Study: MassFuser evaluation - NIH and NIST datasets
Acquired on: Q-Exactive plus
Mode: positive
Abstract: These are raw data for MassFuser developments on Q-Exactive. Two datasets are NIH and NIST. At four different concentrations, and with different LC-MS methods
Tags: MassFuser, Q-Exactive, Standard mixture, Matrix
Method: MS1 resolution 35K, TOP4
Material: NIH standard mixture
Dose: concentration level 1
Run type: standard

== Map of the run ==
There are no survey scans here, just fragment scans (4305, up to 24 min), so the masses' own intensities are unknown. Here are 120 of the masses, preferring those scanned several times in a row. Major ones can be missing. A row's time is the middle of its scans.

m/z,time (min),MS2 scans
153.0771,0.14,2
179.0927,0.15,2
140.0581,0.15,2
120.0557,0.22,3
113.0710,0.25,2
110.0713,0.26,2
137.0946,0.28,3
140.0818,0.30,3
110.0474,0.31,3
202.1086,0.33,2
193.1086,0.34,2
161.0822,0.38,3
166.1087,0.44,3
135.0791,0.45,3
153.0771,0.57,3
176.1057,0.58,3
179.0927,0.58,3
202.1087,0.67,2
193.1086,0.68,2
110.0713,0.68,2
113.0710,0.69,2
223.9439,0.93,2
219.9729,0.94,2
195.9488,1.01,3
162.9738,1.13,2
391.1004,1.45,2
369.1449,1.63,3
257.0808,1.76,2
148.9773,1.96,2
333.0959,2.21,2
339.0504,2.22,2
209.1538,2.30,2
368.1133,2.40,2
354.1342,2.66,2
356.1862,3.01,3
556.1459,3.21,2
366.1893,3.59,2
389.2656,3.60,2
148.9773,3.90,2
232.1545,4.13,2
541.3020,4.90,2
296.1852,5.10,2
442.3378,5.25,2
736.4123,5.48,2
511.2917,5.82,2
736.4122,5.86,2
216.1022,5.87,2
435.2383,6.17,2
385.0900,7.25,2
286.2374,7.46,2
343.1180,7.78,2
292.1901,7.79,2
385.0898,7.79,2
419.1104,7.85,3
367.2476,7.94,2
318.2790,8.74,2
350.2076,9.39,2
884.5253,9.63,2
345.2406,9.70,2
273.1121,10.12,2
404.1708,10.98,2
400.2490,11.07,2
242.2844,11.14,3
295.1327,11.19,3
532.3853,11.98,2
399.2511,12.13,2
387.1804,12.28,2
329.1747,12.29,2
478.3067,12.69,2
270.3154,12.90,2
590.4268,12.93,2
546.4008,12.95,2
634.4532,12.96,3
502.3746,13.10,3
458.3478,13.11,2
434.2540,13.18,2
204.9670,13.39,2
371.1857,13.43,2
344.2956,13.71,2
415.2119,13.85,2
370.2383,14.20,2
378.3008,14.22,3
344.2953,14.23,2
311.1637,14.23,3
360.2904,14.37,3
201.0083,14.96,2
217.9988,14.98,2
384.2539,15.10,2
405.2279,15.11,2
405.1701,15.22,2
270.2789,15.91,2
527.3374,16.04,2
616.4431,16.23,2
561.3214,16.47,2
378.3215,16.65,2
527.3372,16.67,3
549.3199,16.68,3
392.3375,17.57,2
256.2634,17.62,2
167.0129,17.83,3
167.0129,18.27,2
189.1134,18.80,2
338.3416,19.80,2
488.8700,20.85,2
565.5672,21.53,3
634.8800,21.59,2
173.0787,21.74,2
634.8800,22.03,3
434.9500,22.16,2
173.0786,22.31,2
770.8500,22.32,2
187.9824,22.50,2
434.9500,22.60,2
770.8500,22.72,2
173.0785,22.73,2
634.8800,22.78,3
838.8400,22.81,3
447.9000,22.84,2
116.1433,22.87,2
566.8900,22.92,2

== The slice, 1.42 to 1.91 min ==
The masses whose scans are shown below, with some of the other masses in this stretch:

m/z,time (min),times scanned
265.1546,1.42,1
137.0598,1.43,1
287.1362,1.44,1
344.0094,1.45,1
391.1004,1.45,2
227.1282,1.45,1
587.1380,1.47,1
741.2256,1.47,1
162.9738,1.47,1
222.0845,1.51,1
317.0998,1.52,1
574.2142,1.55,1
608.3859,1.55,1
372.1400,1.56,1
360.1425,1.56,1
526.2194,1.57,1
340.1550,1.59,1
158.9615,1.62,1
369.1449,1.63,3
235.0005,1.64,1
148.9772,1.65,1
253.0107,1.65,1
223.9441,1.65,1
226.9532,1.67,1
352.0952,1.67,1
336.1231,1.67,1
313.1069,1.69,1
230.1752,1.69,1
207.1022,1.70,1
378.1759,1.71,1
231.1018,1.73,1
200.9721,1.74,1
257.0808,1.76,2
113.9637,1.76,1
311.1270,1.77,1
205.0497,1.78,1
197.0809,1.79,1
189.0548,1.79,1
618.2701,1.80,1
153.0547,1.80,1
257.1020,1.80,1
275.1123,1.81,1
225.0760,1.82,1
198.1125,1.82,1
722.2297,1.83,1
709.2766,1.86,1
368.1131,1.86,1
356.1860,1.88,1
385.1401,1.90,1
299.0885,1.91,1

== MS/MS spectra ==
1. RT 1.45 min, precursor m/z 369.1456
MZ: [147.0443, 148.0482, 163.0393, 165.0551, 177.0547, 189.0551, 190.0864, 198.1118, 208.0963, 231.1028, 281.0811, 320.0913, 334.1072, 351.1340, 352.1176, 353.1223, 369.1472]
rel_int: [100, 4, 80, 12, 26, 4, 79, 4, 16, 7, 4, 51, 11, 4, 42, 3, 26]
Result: Tentative composition C20H21N2O5+. This scan alone may not settle the call. (p = 0.77).
Fragment ions: 369.1472: C20H21N2O5+ (precursor); 352.1176: C20H18NO5+ (loss of NH3); 334.1072: C20H16NO4+ (loss of H2O + NH3); 320.0913: C19H14NO4+; 281.0811: C17H13O4+ (loss of C3H8N2O); 231.1028: C14H15O3+; 208.0963: C11H14NO3+; 190.0864: C11H12NO2+; 177.0547: C10H9O3+; 165.0551: C9H9O3+; 163.0393: C9H7O3+; 147.0443: C9H7O2+

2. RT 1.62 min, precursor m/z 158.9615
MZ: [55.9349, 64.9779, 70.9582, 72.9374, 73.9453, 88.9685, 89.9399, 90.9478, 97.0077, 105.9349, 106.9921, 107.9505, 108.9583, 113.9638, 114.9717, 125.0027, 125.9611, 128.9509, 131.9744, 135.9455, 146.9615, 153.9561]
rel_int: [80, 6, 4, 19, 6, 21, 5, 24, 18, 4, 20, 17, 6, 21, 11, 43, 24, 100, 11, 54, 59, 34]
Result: Likely salt cluster ion. (p = 0.80)

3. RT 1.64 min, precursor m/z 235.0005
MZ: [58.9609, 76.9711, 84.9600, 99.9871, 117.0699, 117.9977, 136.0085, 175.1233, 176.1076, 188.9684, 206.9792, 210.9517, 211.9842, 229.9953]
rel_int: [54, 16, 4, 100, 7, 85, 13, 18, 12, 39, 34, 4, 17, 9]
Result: Likely inorganic or metal-containing ion. (p = 0.80)

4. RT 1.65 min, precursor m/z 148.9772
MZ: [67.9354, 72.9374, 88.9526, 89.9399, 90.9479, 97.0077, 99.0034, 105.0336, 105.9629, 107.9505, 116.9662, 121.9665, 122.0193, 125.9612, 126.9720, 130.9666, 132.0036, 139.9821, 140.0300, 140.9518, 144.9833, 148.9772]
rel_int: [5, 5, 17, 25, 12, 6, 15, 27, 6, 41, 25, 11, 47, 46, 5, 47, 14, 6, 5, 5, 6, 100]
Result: Likely inorganic or metal-containing ion. (p = 0.80)

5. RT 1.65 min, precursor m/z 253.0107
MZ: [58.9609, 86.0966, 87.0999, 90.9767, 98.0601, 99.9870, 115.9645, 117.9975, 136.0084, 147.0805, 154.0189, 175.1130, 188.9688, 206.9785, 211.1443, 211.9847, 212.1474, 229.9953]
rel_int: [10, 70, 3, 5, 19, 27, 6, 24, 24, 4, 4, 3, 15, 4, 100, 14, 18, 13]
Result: Fragments with one fitting formula: 98.0601 C5H8NO+.

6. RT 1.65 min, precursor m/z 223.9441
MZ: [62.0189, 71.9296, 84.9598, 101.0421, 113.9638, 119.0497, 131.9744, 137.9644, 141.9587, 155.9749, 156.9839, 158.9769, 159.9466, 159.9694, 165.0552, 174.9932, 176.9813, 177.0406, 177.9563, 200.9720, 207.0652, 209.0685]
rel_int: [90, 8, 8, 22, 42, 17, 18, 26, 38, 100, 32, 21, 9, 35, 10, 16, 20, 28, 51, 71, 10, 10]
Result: Likely inorganic or metal-containing ion. (p = 0.80)

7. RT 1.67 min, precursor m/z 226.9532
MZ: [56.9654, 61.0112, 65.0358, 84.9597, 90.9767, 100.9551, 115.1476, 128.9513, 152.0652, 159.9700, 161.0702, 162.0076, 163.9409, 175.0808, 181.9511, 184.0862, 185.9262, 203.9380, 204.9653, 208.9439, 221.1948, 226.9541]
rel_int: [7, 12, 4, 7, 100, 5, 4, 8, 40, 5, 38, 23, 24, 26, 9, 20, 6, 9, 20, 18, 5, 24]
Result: Likely salt cluster ion. This scan alone may not settle the call. (p = 0.78)

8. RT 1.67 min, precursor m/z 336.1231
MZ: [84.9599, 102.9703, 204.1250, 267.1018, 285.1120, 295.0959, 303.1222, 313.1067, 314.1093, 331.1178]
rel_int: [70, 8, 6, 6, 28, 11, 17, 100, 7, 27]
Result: Probably not a sample metabolite as such: calcium adduct ion, CaC14H22N3O4+. (p = 0.66)

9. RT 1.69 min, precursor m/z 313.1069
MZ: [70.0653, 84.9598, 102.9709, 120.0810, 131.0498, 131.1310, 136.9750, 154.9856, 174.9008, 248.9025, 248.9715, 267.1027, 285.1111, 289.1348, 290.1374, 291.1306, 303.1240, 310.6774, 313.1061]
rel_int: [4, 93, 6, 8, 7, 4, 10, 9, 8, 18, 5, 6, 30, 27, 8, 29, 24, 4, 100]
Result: Mass differences fit CO to 285.1111. Fragments with one fitting formula: 120.0810 C8H10N+.

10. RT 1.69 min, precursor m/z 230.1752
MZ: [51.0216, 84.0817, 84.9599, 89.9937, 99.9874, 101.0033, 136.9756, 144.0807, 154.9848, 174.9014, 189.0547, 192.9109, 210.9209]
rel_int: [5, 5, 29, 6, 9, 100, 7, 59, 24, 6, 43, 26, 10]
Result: Tentative composition C12H24NO3+. Much of the strong signal is not assigned to this ion.

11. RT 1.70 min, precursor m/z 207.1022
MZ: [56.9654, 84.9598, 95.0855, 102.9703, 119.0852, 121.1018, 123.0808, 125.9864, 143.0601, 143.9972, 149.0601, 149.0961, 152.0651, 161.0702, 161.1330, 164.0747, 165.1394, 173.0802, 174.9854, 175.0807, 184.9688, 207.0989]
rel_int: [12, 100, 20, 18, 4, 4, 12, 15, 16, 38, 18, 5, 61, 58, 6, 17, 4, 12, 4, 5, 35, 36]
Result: Fragments with one fitting formula: 149.0961 C10H13O+, 123.0808 C8H11O+, 95.0855 C7H11+.

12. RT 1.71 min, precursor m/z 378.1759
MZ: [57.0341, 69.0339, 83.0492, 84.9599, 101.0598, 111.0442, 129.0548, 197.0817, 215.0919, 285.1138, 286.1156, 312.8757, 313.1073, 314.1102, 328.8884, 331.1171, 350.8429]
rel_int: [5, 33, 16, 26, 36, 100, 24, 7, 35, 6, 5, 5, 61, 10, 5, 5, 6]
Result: Tentative composition C16H28NO9+. (p = 0.88).
Fragment ions: 215.0919: C10H15O5+; 197.0817: C10H13O4+; 129.0548: C6H9O3+; 111.0442: C6H7O2+; 101.0598: C5H9O2+; 83.0492: C5H7O+; 69.0339: C4H5O+; 57.0341: C3H5O+

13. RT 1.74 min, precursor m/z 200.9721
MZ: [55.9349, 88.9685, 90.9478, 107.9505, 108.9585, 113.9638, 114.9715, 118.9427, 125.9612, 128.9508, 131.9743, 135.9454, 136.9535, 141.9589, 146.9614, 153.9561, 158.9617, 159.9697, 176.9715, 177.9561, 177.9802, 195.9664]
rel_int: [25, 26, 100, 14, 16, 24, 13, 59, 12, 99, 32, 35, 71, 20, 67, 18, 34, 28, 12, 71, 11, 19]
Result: Likely inorganic or metal-containing ion. (p = 0.80)

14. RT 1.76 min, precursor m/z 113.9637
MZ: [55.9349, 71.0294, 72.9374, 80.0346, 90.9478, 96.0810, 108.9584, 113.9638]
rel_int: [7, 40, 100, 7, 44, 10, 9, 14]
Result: Probably not a sample metabolite as such: iron adduct ion, FeC2H4NO+. (p = 0.97)

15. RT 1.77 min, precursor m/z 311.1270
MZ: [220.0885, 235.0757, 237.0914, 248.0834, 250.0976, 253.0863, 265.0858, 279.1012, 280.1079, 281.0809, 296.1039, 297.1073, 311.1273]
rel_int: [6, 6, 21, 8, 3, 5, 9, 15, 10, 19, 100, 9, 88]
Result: Ion C19H19O4+, likely [M+H]+ of C19H18O4; structure open. (p = 0.94).
Fragment ions: 311.1273: C19H19O4+ (precursor); 296.1039: C18H16O4+•; 281.0809: C17H13O4+ (loss of C2H6); 279.1012: C18H15O3+ (loss of CH4O); 265.0858: C17H13O3+ (loss of C2H6O); 253.0863: C16H13O3+ (loss of C3H6O); 237.0914: C16H13O2+ (loss of C3H6O2); 235.0757: C16H11O2+ (loss of C3H8O2)

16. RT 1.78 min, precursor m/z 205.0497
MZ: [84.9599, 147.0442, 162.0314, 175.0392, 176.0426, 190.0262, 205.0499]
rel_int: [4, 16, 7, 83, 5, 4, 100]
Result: Composition C11H9O4+; not identified further. (p = 1.00).
Fragment ions: 205.0499: C11H9O4+ (precursor); 175.0392: C10H7O3+ (loss of CH2O); 147.0442: C9H7O2+ (loss of C2H2O2)

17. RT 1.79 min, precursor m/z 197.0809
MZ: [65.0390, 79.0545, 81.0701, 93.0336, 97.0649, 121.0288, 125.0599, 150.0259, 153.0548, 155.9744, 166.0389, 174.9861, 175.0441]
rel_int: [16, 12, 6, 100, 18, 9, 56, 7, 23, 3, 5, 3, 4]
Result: Composition C10H13O4+; not identified further. (p = 1.00).
Fragment ions: 153.0548: C8H9O3+ (loss of C2H4O); 125.0599: C7H9O2+ (loss of C3H4O2); 121.0288: C7H5O2+ (loss of C3H8O2); 97.0649: C6H9O+; 93.0336: C6H5O+; 81.0701: C6H9+; 79.0545: C6H7+; 65.0390: C5H5+

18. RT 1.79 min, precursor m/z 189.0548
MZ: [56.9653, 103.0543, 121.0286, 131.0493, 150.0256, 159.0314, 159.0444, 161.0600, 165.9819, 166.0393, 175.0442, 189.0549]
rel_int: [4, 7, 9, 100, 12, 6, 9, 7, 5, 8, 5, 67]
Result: Composition C11H9O3+; not identified further. (p = 0.95).
Fragment ions: 189.0549: C11H9O3+ (precursor); 161.0600: C10H9O2+ (loss of CO); 159.0444: C10H7O2+ (loss of CH2O); 131.0493: C9H7O+ (loss of C2H2O2); 121.0286: C7H5O2+ (loss of C4H4O); 103.0543: C8H7+ (loss of C3H2O3)

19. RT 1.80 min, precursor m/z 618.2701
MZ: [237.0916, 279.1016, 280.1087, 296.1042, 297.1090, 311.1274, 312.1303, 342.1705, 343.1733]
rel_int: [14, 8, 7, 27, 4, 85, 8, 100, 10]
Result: Ranked ion formulas (unconfirmed): C33H41NNaO9+, score 0.08.

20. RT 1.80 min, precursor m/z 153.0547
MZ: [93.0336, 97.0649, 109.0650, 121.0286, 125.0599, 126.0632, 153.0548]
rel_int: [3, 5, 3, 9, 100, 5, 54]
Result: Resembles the [M+H]+ spectrum of Penicillic acid (C=C(C)C(=O)C(=CC(=O)O)OC, m/z 171.0652); the precursor differs by -H2O. 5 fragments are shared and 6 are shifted. That gives C8H9O3+. Probably water lost: an anhydro form, or an in-source dehydration ion of the same compound; the site is not known. The formula is firmer than the structure.
Fragment ions: 153.0548: C8H9O3+ (precursor); 125.0599: C7H9O2+ (loss of CO); 121.0286: C7H5O2+ (loss of CH4O); 109.0650: C7H9O+ (loss of CO2); 97.0649: C6H9O+ (loss of C2O2); 93.0336: C6H5O+ (loss of C2H4O2)

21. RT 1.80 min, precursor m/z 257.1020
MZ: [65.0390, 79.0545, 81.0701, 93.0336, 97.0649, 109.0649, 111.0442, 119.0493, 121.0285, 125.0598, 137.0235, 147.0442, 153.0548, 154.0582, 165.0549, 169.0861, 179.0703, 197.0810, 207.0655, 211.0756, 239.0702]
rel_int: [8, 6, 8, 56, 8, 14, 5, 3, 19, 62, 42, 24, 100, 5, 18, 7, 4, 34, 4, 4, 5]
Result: Composition C12H17O6+; not identified further. (p = 0.99).
Fragment ions: 197.0810: C10H13O4+ (loss of C2H4O2); 179.0703: C10H11O3+ (loss of C2H6O3); 169.0861: C9H13O3+ (loss of C3H4O3); 165.0549: C9H9O3+ (loss of C3H8O3); 153.0548: C8H9O3+; 147.0442: C9H7O2+; 137.0235: C7H5O3+; 125.0598: C7H9O2+; 121.0285: C7H5O2+; 111.0442: C6H7O2+; 109.0649: C7H9O+; 97.0649: C6H9O+; 93.0336: C6H5O+; 81.0701: C6H9+; 79.0545: C6H7+; 65.0390: C5H5+

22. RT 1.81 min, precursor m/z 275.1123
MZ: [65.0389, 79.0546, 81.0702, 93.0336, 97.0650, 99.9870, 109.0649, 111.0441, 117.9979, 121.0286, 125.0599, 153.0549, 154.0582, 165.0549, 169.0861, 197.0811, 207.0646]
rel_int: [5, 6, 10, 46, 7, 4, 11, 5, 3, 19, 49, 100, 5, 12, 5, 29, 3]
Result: Ion C12H19O7+, likely [M+H]+ of C12H18O7; structure open. (p = 0.99).
Structure candidates for C12H18O7 [M+H]+, most likely first: COC(=O)C1=CC(O)C(O)C(OC(C)C(=O)OC)C1 (in silico), p=0.14; not listed, p=0.86
Fragment ions: 197.0811: C10H13O4+ (loss of C2H6O3); 169.0861: C9H13O3+; 165.0549: C9H9O3+; 153.0549: C8H9O3+; 125.0599: C7H9O2+; 121.0286: C7H5O2+; 111.0441: C6H7O2+; 109.0649: C7H9O+; 97.0650: C6H9O+; 93.0336: C6H5O+; 81.0702: C6H9+; 79.0546: C6H7+; 65.0389: C5H5+

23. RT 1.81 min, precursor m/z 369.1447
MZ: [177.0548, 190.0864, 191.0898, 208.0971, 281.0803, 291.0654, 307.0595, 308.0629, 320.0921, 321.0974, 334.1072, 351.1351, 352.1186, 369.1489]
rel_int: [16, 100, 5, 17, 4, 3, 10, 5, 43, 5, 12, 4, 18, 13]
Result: Ion C20H21N2O5+, likely [M+H]+ of C20H20N2O5; structure open. (p = 0.78).
Fragment ions: 369.1489: C20H21N2O5+ (precursor); 352.1186: C20H18NO5+ (loss of NH3); 351.1351: C20H19N2O4+ (loss of H2O); 334.1072: C20H16NO4+ (loss of H2O + NH3); 320.0921: C19H14NO4+; 208.0971: C11H14NO3+; 190.0864: C11H12NO2+; 177.0548: C10H9O3+

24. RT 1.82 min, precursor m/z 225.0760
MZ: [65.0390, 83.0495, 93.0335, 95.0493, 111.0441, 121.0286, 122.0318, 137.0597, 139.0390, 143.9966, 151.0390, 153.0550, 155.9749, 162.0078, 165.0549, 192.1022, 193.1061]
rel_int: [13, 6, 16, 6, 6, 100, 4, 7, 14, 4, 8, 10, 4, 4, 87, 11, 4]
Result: Composition C11H13O5+; not identified further. (p = 0.99).
Fragment ions: 165.0549: C9H9O3+ (loss of C2H4O2); 153.0550: C8H9O3+ (loss of C3H4O2); 151.0390: C8H7O3+ (loss of C3H6O2); 139.0390: C7H7O3+ (loss of C4H6O2); 137.0597: C8H9O2+ (loss of C3H4O3); 121.0286: C7H5O2+; 111.0441: C6H7O2+; 95.0493: C6H7O+; 93.0335: C6H5O+; 83.0495: C5H7O+; 65.0390: C5H5+

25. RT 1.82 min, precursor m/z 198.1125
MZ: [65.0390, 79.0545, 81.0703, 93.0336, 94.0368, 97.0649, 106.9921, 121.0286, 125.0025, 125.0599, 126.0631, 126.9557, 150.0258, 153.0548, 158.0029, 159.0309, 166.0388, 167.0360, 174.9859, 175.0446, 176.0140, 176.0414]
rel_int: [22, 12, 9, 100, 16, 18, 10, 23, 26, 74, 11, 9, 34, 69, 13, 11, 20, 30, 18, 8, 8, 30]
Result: Composition C10H16NO3+; not identified further. (p = 0.99).
Fragment ions: 153.0548: C8H9O3+ (loss of C2H7N); 125.0599: C7H9O2+ (loss of C3H7NO); 121.0286: C7H5O2+; 97.0649: C6H9O+; 93.0336: C6H5O+; 81.0703: C6H9+; 79.0545: C6H7+; 65.0390: C5H5+

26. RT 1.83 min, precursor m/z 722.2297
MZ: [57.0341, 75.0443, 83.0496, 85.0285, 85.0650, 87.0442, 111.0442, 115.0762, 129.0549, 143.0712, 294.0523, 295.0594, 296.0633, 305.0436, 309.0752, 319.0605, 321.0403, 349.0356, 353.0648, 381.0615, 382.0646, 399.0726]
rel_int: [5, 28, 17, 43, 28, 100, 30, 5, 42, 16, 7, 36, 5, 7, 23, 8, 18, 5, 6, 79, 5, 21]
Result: Ranked ion formulas (unconfirmed): C33H40NO17+, score 0.88. Top candidate: [M+NH4]+ of C33H36O17. Assuming C33H40NO17+: assigned product ions: 399.0726 C20H15O9+, 381.0615 C20H13O8+, 353.0648 C19H13O7+, 319.0605 C19H11O5+, 309.0752 C18H13O5+, 295.0594 C17H11O5+, 143.0712 C7H11O3+, 129.0549 C6H9O3+, 115.0762 C6H11O2+, 111.0442 C6H7O2+, 87.0442 C4H7O2+, 85.0650 C5H9O+, 85.0285 C4H5O2+, 83.0496 C5H7O+, 75.0443 C3H7O2+, 57.0341 C3H5O+.

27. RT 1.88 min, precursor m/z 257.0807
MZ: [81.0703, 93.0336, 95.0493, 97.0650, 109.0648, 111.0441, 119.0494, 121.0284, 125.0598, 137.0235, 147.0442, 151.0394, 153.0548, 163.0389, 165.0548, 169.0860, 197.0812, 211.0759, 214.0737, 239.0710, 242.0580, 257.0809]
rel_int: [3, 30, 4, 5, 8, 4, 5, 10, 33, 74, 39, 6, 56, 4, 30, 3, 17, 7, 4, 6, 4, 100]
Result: [M+H]+ of C15H12O4; a weak lead is isoliquiritigenin, O=C(C=Cc1ccc(O)cc1)c1ccc(O)cc1O or something close to it. This scan alone may not settle the call. (p = 0.57).
Structure candidates for C15H12O4 [M+H]+, most likely first: isoliquiritigenin, O=C(C=Cc1ccc(O)cc1)c1ccc(O)cc1O, p=0.31; O=C1C(=C2C=CC(O)=CC2)COc2cc(O)ccc21, p=0.07; Liquiritigenin, O=C1CC(c2ccc(O)cc2)Oc2cc(O)ccc21, p=0.07; not listed, p=0.55
Fragment ions: 257.0809: C15H13O4+ (precursor); 239.0710: C15H11O3+ (loss of H2O); 211.0759: C14H11O2+ (loss of CH2O2); 165.0548: C9H9O3+ (loss of C6H4O); 163.0389: C9H7O3+ (loss of C6H6O); 153.0548: C8H9O3+; 151.0394: C8H7O3+; 147.0442: C9H7O2+; 137.0235: C7H5O3+; 125.0598: C7H9O2+; 121.0284: C7H5O2+; 119.0494: C8H7O+; 111.0441: C6H7O2+; 109.0648: C7H9O+; 95.0493: C6H7O+; 93.0336: C6H5O+

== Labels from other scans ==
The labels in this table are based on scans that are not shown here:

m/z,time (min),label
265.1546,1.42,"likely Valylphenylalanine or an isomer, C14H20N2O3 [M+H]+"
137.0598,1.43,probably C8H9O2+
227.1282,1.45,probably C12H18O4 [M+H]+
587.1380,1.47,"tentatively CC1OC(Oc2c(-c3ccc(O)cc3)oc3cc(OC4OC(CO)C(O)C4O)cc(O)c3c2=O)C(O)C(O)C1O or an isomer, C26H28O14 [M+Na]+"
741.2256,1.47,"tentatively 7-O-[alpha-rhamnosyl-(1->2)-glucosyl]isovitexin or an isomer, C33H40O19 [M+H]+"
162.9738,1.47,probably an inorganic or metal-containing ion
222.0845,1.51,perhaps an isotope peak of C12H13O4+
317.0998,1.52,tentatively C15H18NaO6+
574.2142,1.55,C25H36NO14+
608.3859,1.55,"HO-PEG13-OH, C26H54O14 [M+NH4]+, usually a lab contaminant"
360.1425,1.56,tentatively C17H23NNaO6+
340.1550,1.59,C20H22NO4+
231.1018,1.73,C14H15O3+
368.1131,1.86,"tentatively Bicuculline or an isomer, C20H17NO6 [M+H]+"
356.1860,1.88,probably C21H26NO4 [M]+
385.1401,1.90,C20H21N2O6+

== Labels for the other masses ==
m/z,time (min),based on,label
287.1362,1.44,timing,probably [M+Na]+ of the molecule that gives 265.1546 (likely Valylphenylalanine or an isomer)
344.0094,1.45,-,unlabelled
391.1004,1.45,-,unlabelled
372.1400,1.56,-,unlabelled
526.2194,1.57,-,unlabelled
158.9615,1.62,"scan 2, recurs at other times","probably a salt cluster ion (perhaps background, or a peak's tail)"
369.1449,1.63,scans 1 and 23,probably C20H20N2O5 [M+H]+
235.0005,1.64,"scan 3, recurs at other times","probably an inorganic or metal-containing ion (perhaps background, or a peak's tail)"
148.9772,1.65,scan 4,probably an inorganic or metal-containing ion
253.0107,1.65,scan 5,unlabelled
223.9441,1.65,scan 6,probably an inorganic or metal-containing ion
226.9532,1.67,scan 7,probably a salt cluster ion
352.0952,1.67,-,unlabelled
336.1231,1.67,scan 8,probably a calcium adduct ion
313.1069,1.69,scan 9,unlabelled
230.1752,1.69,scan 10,tentatively C12H24NO3+ (the spectrum may be mixed)
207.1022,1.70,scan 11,unlabelled
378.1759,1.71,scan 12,tentatively C16H28NO9+
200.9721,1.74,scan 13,probably an inorganic or metal-containing ion
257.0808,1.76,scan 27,"tentatively isoliquiritigenin or an isomer, C15H12O4 [M+H]+"
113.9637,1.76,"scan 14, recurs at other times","probably an iron adduct ion (perhaps background, or a peak's tail)"
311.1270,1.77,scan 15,probably C19H18O4 [M+H]+
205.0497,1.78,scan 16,C11H9O4+
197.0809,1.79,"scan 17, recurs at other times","C10H13O4+ (perhaps background, or a peak's tail)"
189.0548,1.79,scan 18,C11H9O3+
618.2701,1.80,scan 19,unlabelled
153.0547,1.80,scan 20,C8H9O3+
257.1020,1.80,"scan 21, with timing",probably [M+H-H2O]+ of the molecule that gives 275.1123 (C12H18O7)
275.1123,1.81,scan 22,probably C12H18O7 [M+H]+
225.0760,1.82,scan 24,C11H13O5+
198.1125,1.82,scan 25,C10H16NO3+
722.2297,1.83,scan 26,unlabelled
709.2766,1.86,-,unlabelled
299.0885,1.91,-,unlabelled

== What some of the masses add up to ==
- At 1.42 min, 2 masses probably come from one molecule, likely Valylphenylalanine or an isomer (C14H20N2O3): 265.1546 [M+H]+ and 287.1362 [M+Na]+.
- At 1.81 min, 2 masses probably come from one molecule, C12H18O7: 275.1123 [M+H]+ and 257.1020 [M+H-H2O]+.